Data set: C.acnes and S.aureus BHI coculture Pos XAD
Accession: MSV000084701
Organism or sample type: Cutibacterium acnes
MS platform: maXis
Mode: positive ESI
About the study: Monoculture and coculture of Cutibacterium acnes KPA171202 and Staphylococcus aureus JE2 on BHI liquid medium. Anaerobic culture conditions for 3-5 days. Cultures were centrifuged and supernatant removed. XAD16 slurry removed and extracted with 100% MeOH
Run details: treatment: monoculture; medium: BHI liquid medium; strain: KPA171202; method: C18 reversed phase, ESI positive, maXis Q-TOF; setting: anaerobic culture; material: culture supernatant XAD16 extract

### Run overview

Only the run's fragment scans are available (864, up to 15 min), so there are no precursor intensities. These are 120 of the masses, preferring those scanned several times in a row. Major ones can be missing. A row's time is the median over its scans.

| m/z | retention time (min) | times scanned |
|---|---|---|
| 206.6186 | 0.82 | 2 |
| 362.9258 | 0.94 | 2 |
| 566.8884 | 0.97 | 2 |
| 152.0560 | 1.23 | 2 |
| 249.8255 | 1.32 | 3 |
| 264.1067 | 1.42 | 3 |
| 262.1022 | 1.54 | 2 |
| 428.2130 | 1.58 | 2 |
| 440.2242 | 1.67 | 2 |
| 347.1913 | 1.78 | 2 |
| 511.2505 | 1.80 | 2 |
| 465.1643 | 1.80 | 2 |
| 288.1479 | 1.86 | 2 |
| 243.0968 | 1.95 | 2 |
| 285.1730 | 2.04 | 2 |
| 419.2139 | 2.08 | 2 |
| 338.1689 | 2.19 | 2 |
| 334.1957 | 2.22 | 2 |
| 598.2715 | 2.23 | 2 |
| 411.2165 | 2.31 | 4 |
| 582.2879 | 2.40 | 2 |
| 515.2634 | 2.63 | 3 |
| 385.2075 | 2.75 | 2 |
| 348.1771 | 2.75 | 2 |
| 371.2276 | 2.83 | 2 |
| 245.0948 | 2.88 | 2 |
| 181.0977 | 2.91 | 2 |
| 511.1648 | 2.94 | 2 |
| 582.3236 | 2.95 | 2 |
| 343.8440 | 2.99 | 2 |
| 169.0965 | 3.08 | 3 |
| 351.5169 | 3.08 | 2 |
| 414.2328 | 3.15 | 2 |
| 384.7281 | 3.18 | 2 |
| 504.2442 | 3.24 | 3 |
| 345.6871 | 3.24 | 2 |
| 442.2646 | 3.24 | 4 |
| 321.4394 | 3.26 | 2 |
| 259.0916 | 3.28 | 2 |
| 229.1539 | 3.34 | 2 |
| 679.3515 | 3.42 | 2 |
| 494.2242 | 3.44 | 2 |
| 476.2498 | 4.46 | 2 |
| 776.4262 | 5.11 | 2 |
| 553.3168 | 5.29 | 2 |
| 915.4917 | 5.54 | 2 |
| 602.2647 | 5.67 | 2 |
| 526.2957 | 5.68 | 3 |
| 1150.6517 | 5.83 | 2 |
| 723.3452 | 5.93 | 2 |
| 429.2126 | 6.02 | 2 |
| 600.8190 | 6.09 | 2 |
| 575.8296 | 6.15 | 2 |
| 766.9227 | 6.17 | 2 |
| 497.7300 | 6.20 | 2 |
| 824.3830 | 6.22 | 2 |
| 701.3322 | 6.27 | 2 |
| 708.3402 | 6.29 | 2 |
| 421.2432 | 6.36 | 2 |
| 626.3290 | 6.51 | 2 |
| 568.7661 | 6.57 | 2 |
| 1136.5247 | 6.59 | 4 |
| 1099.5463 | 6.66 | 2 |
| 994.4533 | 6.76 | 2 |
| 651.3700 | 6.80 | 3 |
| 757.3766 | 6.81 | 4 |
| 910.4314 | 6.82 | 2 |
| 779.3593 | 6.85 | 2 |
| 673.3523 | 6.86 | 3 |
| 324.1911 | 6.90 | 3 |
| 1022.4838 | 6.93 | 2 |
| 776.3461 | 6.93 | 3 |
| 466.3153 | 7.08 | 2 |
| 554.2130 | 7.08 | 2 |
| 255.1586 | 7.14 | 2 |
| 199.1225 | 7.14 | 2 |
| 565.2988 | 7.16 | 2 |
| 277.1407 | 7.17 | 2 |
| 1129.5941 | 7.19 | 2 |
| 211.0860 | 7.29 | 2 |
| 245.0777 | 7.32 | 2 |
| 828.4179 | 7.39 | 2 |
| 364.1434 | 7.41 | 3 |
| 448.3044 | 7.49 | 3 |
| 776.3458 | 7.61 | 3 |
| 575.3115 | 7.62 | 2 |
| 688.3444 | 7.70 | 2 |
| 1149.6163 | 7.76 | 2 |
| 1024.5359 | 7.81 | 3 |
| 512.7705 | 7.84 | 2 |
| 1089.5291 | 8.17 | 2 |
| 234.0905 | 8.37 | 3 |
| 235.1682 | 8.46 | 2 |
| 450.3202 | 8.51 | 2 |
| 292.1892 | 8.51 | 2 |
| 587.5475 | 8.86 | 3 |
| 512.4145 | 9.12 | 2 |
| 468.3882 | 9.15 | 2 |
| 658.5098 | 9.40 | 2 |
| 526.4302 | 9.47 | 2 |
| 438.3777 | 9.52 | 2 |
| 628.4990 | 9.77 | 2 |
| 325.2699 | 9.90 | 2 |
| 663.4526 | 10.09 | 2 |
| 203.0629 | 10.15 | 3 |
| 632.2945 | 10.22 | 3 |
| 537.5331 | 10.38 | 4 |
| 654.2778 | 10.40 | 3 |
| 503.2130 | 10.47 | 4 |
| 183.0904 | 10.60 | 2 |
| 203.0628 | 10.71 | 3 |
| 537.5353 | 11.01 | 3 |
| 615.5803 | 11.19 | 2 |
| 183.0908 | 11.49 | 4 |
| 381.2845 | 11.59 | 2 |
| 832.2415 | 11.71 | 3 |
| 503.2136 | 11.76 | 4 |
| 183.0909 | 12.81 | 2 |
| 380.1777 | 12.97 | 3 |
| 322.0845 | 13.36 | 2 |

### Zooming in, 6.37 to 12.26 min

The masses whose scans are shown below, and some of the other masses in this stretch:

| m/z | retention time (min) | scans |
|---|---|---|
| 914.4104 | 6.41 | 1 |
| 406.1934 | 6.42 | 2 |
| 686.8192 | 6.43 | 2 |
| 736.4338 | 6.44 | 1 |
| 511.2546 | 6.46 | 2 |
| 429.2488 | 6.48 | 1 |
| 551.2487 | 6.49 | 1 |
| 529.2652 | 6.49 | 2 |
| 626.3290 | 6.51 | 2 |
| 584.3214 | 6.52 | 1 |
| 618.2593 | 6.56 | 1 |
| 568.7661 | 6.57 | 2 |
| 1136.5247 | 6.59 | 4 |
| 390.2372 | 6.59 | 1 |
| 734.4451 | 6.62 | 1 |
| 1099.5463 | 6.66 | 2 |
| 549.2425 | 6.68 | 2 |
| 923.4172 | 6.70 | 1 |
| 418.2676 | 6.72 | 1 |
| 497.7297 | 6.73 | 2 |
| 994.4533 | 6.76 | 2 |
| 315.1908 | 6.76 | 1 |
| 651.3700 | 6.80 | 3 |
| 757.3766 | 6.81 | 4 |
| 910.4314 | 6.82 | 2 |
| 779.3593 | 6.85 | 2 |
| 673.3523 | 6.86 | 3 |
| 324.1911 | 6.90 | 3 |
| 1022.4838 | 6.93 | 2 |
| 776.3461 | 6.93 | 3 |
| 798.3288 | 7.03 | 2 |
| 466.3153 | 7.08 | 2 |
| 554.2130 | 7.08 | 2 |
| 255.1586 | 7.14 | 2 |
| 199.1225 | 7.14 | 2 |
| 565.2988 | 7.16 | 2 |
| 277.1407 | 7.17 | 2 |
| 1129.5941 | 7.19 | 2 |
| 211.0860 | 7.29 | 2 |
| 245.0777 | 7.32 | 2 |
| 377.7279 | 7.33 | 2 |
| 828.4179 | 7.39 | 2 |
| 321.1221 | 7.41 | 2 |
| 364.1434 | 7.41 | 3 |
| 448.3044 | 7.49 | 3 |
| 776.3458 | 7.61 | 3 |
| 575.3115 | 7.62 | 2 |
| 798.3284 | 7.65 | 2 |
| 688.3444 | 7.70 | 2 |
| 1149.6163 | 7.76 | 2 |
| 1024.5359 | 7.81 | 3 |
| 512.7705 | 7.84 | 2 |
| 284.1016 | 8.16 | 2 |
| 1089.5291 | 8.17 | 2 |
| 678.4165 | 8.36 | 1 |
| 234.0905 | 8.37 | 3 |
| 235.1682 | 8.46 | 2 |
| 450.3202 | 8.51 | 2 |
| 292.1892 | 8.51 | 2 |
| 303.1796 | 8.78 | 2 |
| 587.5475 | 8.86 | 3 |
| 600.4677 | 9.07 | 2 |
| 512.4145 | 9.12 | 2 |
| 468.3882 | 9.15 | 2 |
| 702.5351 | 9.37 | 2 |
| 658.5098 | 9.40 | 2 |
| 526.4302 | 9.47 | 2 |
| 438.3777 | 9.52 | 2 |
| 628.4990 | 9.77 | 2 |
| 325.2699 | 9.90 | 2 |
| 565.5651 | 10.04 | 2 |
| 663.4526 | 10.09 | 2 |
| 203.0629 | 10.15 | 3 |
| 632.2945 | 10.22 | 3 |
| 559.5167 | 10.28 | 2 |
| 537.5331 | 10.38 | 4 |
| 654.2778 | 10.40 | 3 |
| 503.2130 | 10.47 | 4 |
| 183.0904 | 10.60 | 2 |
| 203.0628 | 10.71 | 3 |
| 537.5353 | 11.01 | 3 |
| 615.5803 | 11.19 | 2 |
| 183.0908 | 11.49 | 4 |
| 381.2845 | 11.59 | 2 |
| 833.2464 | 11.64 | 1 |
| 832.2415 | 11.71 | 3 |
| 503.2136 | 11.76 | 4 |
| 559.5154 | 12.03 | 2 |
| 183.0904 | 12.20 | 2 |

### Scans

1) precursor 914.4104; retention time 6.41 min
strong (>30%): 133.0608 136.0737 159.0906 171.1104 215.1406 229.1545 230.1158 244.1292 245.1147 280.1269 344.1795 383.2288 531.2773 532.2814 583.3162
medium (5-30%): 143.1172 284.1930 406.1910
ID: Fragments with one fitting formula: 159.0906 C10H11N2+, 143.1172 C7H15N2O+. Often a marker: 159.0906 (tryptophan immonium); isomers are possible.

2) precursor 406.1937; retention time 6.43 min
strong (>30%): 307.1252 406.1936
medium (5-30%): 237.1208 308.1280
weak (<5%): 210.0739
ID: Likely formula C18H29N3O6 ([M+Na]+, ion C18H29N3NaO6+). Estimated probability 0.99.

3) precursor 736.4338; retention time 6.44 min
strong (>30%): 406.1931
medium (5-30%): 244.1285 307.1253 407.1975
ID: Candidate ion formulas, none certain: C36H63N3NaO11+ 0.13.

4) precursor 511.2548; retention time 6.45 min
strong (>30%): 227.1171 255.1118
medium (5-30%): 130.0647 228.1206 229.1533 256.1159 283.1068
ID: Likely formula C27H34N4O6 ([M+H]+, ion C27H35N4O6+). Estimated probability 0.95.

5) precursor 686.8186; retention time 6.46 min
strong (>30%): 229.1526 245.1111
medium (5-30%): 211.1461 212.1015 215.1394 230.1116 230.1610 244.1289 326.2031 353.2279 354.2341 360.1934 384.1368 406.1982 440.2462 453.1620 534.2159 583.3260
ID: No annotation.

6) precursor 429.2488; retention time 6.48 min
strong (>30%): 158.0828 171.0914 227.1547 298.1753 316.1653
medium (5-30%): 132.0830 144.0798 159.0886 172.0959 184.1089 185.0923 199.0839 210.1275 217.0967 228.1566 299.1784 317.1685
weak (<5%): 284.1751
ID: Likely formula C23H32N4O4 ([M+H]+, ion C23H33N4O4+). Estimated probability 0.80.

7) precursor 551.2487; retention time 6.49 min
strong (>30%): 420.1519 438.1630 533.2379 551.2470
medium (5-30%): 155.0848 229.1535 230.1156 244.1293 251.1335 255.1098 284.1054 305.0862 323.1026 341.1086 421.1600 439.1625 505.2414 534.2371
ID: Neutral losses: H2O to 533.2379. Fragments with one fitting formula: 155.0848 C12H11+.

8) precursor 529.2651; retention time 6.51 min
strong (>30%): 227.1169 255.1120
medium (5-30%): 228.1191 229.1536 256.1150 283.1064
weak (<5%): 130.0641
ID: Tentative composition C27H37N4O7+. Another ion of the same compound would help confirm this. Estimated probability 0.67.

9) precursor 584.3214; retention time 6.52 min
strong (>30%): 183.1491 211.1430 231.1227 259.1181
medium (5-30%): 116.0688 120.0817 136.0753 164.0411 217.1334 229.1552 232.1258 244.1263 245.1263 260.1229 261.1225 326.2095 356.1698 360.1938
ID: Fragments with one fitting formula: 136.0753 C8H10NO+.

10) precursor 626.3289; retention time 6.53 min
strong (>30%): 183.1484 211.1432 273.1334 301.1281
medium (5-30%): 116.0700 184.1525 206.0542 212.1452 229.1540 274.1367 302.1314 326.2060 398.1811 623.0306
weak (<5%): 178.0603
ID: Likely formula C31H43N7O7 ([M+H]+, ion C31H44N7O7+). Estimated probability 0.85.

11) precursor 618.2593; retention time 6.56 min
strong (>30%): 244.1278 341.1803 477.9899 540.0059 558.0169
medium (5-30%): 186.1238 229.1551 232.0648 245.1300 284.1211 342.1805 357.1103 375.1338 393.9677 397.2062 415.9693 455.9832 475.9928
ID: Tentative composition C24H44NO17+. The call may need more than this one scan. Much of the strong signal is not assigned to this ion.

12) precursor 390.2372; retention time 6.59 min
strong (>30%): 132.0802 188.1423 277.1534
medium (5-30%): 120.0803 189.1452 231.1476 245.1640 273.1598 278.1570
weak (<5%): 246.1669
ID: Tentative composition C21H32N3O4+. Estimated probability 0.78.

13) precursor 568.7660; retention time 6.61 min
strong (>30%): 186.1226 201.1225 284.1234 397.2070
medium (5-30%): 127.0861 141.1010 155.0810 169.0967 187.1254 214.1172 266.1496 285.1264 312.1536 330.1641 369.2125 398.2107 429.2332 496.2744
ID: Fragments with one fitting formula: 169.0967 C8H13N2O2+, 155.0810 C7H11N2O2+, 127.0861 C6H11N2O+.

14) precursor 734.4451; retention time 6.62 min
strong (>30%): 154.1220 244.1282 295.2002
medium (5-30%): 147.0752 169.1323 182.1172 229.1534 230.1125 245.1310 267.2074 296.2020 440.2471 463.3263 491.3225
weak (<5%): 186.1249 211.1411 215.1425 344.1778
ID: Likely formula C36H59N7O9 ([M+H]+, ion C36H60N7O9+). Estimated probability 0.76.

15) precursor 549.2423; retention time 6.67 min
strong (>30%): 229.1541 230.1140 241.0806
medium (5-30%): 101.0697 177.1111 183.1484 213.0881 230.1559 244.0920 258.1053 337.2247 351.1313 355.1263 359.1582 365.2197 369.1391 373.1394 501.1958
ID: No confident match or formula.

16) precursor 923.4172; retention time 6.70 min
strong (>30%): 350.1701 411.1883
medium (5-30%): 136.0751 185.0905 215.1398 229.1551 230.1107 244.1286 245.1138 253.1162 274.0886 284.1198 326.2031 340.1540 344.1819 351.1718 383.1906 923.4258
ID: Fragments with one fitting formula: 136.0751 C8H10NO+.

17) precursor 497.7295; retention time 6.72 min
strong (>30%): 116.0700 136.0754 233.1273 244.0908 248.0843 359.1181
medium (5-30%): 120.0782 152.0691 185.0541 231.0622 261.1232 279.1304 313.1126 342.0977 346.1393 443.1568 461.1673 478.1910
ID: Fragments with one fitting formula: 136.0754 C8H10NO+, 116.0700 C5H10NO2+. Often a marker: 136.0754 (tyrosine immonium); isomers are possible.

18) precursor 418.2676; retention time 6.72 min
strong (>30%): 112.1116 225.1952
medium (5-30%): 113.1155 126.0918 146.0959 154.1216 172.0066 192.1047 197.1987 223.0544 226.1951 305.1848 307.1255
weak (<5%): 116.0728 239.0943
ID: Fragments with one fitting formula: 146.0959 C10H12N+, 112.1116 C7H14N+.

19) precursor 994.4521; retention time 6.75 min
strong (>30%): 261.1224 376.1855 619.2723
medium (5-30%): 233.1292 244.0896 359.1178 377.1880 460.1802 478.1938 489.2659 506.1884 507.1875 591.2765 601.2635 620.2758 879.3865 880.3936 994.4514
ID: Tentative composition C47H64N9O15+. Estimated probability 0.61.

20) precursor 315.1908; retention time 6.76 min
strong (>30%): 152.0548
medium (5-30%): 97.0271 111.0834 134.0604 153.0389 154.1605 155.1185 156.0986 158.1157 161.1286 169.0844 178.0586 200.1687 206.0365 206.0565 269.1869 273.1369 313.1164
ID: Not annotated.

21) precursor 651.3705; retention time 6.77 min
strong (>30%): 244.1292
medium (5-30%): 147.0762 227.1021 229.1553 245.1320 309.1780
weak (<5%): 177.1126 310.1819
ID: Ion formula C31H51N6O9+; adduct and structure open. Estimated probability 0.95.

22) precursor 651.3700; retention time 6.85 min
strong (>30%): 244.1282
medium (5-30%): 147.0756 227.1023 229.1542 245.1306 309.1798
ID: Ion formula C31H51N6O9+; adduct and structure open. Estimated probability 0.95.

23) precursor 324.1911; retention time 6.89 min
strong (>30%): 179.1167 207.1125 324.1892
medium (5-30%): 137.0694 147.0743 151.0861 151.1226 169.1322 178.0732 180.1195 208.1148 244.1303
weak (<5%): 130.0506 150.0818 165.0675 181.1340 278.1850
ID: Likely formula C16H25N3O4 ([M+H]+, ion C16H26N3O4+). Estimated probability 0.96. Class: Carboxylic acids and derivatives.

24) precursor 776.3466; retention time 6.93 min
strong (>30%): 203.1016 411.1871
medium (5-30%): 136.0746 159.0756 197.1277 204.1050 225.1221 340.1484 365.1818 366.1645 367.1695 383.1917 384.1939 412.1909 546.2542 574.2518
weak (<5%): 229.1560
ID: Likely formula C35H49N7O13 ([M+H]+, ion C35H50N7O13+). Estimated probability 0.94. Class: Polypeptides.
Ranked candidates for C35H49N7O13 [M+H]+:
CC(C)CC(NC(=O)C1CCC(=O)N1)C(=O)NC(CC(=O)O)C(=O)NC(C)C(=O)NC(Cc1ccc(O)cc1)C(=O)N1CCCC1C(=O)NC(CO)C(=O)O (in silico): 0.10
not listed: 0.90

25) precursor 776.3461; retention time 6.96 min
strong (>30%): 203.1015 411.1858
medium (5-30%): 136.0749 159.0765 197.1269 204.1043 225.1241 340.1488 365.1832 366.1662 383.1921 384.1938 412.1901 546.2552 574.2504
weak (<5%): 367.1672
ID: Likely formula C35H49N7O13 ([M+H]+, ion C35H50N7O13+). Estimated probability 0.95. Class: Polypeptides.
Ranked candidates for C35H49N7O13 [M+H]+:
CC(C)CC(NC(=O)C1CCC(=O)N1)C(=O)NC(CC(=O)O)C(=O)NC(C)C(=O)NC(Cc1ccc(O)cc1)C(=O)N1CCCC1C(=O)NC(CO)C(=O)O (in silico): 0.10
not listed: 0.90

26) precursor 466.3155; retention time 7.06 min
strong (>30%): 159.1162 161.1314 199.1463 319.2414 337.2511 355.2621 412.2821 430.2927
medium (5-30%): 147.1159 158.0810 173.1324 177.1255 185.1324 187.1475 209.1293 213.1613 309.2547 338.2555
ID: glycohyocholic acid, C26H43NO6, [M+H]+, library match (level 2). SMILES C(NC(=O)CCC(C)C1CCC2C3C(O)C(O)C4CC(O)CCC4(C)C3CCC12C)C(=O)O. Compound class: Lipids and lipid-like molecules / Steroids and steroid derivatives.

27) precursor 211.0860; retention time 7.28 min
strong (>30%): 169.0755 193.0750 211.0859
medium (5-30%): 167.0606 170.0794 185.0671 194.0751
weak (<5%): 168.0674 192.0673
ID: 1-acetyl beta carboline, C13H10N2O, [M+H]+, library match (level 2). SMILES CC(=O)c1nccc2c1[nH]c1ccccc12 No standard was run, so an isomer is possible. Class: Alkaloids and derivatives / Harmala alkaloids.

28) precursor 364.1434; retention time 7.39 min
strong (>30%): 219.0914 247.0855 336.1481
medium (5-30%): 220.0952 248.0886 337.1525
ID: Likely formula C24H17N3O ([M+H]+, ion C24H18N3O+). Estimated probability 0.99. Class: Indoles and derivatives.

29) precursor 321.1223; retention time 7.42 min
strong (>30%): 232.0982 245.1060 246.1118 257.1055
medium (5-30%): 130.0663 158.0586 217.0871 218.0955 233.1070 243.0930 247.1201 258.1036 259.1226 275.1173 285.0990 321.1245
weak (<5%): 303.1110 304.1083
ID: Likely formula C19H16N2O3 ([M+H]+, ion C19H17N2O3+). Estimated probability 0.98. Class: Indoles and derivatives.
Ranked candidates for C19H16N2O3 [M+H]+:
O=C(O)C(O)Cc1c(-c2c[nH]c3ccccc23)[nH]c2ccccc12 (in silico): 0.15
O=C(O)C(O)C(c1c[nH]c2ccccc12)c1c[nH]c2ccccc12 (in silico): 0.05
not listed: 0.80

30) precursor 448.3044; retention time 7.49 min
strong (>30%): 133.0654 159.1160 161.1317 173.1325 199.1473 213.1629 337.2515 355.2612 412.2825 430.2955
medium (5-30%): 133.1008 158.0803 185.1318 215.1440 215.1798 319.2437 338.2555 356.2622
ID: Ion formula C26H42NO5+; adduct and structure open. Estimated probability 1.00. Class: Steroids and steroid derivatives.

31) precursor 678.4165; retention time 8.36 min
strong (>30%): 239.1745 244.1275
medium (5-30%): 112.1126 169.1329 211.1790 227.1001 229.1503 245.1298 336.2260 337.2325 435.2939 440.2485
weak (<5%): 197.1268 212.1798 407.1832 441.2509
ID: Tentative composition C33H56N7O8+. Estimated probability 0.56.

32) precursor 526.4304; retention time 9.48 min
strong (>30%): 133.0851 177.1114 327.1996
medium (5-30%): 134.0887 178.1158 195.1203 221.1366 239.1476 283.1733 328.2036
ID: Likely formula C27H56O8 ([M+NH4]+, ion C27H60NO8+). Estimated probability 0.97. Class: Organooxygen compounds.
Ranked candidates for C27H56O8 [M+NH4]+:
CCCCCCCCCCCCCOCCOCCOCCOCCOCCOCCOCCO: 0.17
CCCCCCCCCCCC(C)OCCOCCOCCOCCOCCOCCOCCO (in silico): 0.09
not listed: 0.74

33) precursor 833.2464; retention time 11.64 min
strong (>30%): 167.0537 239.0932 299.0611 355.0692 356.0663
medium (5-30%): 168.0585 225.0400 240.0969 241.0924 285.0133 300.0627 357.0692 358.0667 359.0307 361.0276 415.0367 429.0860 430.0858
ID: Reads as siloxane background ion. Estimated probability 0.95.

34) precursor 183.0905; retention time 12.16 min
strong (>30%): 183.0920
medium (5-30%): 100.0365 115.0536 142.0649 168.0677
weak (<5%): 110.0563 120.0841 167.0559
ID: Ion formula C12H11N2+; adduct and structure open. Estimated probability 1.00. Class: Harmala alkaloids.

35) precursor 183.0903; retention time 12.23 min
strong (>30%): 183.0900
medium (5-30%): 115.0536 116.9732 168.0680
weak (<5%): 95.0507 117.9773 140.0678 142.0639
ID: Ion formula C12H11N2+; adduct and structure open. Estimated probability 1.00.

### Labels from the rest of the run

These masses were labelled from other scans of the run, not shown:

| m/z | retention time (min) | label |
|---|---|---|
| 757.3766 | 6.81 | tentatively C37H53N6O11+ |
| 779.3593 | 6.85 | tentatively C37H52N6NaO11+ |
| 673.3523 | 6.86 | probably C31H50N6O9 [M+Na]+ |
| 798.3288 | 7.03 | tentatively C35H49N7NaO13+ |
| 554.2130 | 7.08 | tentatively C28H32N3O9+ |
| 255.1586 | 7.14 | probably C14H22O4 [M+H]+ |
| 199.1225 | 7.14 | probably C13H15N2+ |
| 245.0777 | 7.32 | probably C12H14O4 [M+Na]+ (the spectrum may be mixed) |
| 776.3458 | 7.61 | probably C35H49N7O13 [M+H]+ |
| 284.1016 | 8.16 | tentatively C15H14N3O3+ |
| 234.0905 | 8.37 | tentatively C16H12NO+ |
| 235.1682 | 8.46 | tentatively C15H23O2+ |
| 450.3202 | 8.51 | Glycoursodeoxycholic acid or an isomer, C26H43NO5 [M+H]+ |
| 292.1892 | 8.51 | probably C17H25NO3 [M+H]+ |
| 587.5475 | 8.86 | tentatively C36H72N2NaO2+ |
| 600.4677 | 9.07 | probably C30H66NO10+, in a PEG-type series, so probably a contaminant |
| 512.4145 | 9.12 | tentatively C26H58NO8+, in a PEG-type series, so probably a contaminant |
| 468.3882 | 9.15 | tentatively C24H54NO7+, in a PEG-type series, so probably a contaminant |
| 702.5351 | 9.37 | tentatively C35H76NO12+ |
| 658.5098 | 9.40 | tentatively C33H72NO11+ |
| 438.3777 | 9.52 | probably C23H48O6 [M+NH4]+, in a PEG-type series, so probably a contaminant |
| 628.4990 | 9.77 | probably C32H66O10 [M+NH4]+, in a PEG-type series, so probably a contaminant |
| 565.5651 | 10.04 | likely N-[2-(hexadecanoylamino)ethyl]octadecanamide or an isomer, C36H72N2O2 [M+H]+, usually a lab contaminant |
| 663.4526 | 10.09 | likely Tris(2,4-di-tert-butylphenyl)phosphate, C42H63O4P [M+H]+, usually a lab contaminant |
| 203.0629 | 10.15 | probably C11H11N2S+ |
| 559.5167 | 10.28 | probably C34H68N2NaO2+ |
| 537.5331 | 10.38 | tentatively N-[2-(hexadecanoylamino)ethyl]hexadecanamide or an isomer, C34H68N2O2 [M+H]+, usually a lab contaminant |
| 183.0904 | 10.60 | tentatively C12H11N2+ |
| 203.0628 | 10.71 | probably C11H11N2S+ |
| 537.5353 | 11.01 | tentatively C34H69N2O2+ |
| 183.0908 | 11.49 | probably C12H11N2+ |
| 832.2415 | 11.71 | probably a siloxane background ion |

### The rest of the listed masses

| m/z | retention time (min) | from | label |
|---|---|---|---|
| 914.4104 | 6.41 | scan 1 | unknown |
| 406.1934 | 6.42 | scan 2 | probably C18H29N3O6 [M+Na]+ |
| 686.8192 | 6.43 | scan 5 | unknown |
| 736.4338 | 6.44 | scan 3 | unknown |
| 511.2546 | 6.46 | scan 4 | probably C27H34N4O6 [M+H]+ |
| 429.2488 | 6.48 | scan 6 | probably C23H32N4O4 [M+H]+ |
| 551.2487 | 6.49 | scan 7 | unknown |
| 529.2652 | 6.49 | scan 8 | tentatively C27H37N4O7+ |
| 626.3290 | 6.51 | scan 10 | probably C31H43N7O7 [M+H]+ |
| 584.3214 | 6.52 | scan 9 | unknown |
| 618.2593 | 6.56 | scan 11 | tentatively C24H44NO17+ (the spectrum may be mixed) |
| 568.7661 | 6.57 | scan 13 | unknown |
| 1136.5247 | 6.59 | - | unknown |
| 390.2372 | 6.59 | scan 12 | tentatively C21H32N3O4+ |
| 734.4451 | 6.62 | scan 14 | probably C36H59N7O9 [M+H]+ |
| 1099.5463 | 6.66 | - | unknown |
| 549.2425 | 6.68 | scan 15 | unknown |
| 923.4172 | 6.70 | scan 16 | unknown |
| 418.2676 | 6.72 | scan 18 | unknown |
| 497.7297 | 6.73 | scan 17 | unknown |
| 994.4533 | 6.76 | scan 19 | tentatively C47H64N9O15+ |
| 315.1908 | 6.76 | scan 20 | unknown |
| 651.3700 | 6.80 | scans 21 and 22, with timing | probably [M+H]+ of the molecule that gives 673.3523 (C31H50N6O9) |
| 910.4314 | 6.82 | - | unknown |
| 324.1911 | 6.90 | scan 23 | probably C16H25N3O4 [M+H]+ |
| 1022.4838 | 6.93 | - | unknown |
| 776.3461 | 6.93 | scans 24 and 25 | probably C35H49N7O13 [M+H]+ |
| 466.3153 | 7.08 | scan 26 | putatively glycohyocholic acid, C26H43NO6 [M+H]+ |
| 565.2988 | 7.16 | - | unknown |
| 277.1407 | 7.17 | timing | probably [M+Na]+ of the molecule that gives 255.1586 (C14H22O4) |
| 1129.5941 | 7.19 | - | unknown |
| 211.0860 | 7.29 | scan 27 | putatively 1-acetyl beta carboline, C13H10N2O [M+H]+ |
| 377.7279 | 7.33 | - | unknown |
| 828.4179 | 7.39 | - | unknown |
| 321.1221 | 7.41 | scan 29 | probably C19H16N2O3 [M+H]+ |
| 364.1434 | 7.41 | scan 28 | probably C24H17N3O [M+H]+ |
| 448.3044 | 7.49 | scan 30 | C26H42NO5+ |
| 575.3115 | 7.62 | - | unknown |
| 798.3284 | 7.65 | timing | probably [M+Na]+ of the molecule that gives 776.3458 (C35H49N7O13) |
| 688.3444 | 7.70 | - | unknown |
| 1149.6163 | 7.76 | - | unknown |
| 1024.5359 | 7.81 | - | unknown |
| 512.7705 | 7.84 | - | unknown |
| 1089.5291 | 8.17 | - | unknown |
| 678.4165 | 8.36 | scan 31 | tentatively C33H56N7O8+ |
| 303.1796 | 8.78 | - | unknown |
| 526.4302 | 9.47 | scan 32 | probably C27H56O8 [M+NH4]+, in a PEG-type series, so probably a contaminant |
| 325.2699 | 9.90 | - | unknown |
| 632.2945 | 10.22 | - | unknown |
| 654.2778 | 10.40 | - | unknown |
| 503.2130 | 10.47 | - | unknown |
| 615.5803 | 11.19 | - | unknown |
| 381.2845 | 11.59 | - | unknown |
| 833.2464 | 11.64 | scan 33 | probably a siloxane background ion |
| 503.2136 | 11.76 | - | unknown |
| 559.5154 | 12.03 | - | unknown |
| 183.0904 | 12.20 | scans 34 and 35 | C12H11N2+ |

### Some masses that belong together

- At 6.86 min, 2 masses probably come from one molecule, C31H50N6O9: 673.3523 [M+Na]+ and 651.3700 [M+H]+.
- At 7.14 min, 2 masses probably come from one molecule, C14H22O4: 255.1586 [M+H]+ and 277.1407 [M+Na]+.
- At 7.61 min, 2 masses probably come from one molecule, C35H49N7O13: 776.3458 [M+H]+ and 798.3284 [M+Na]+.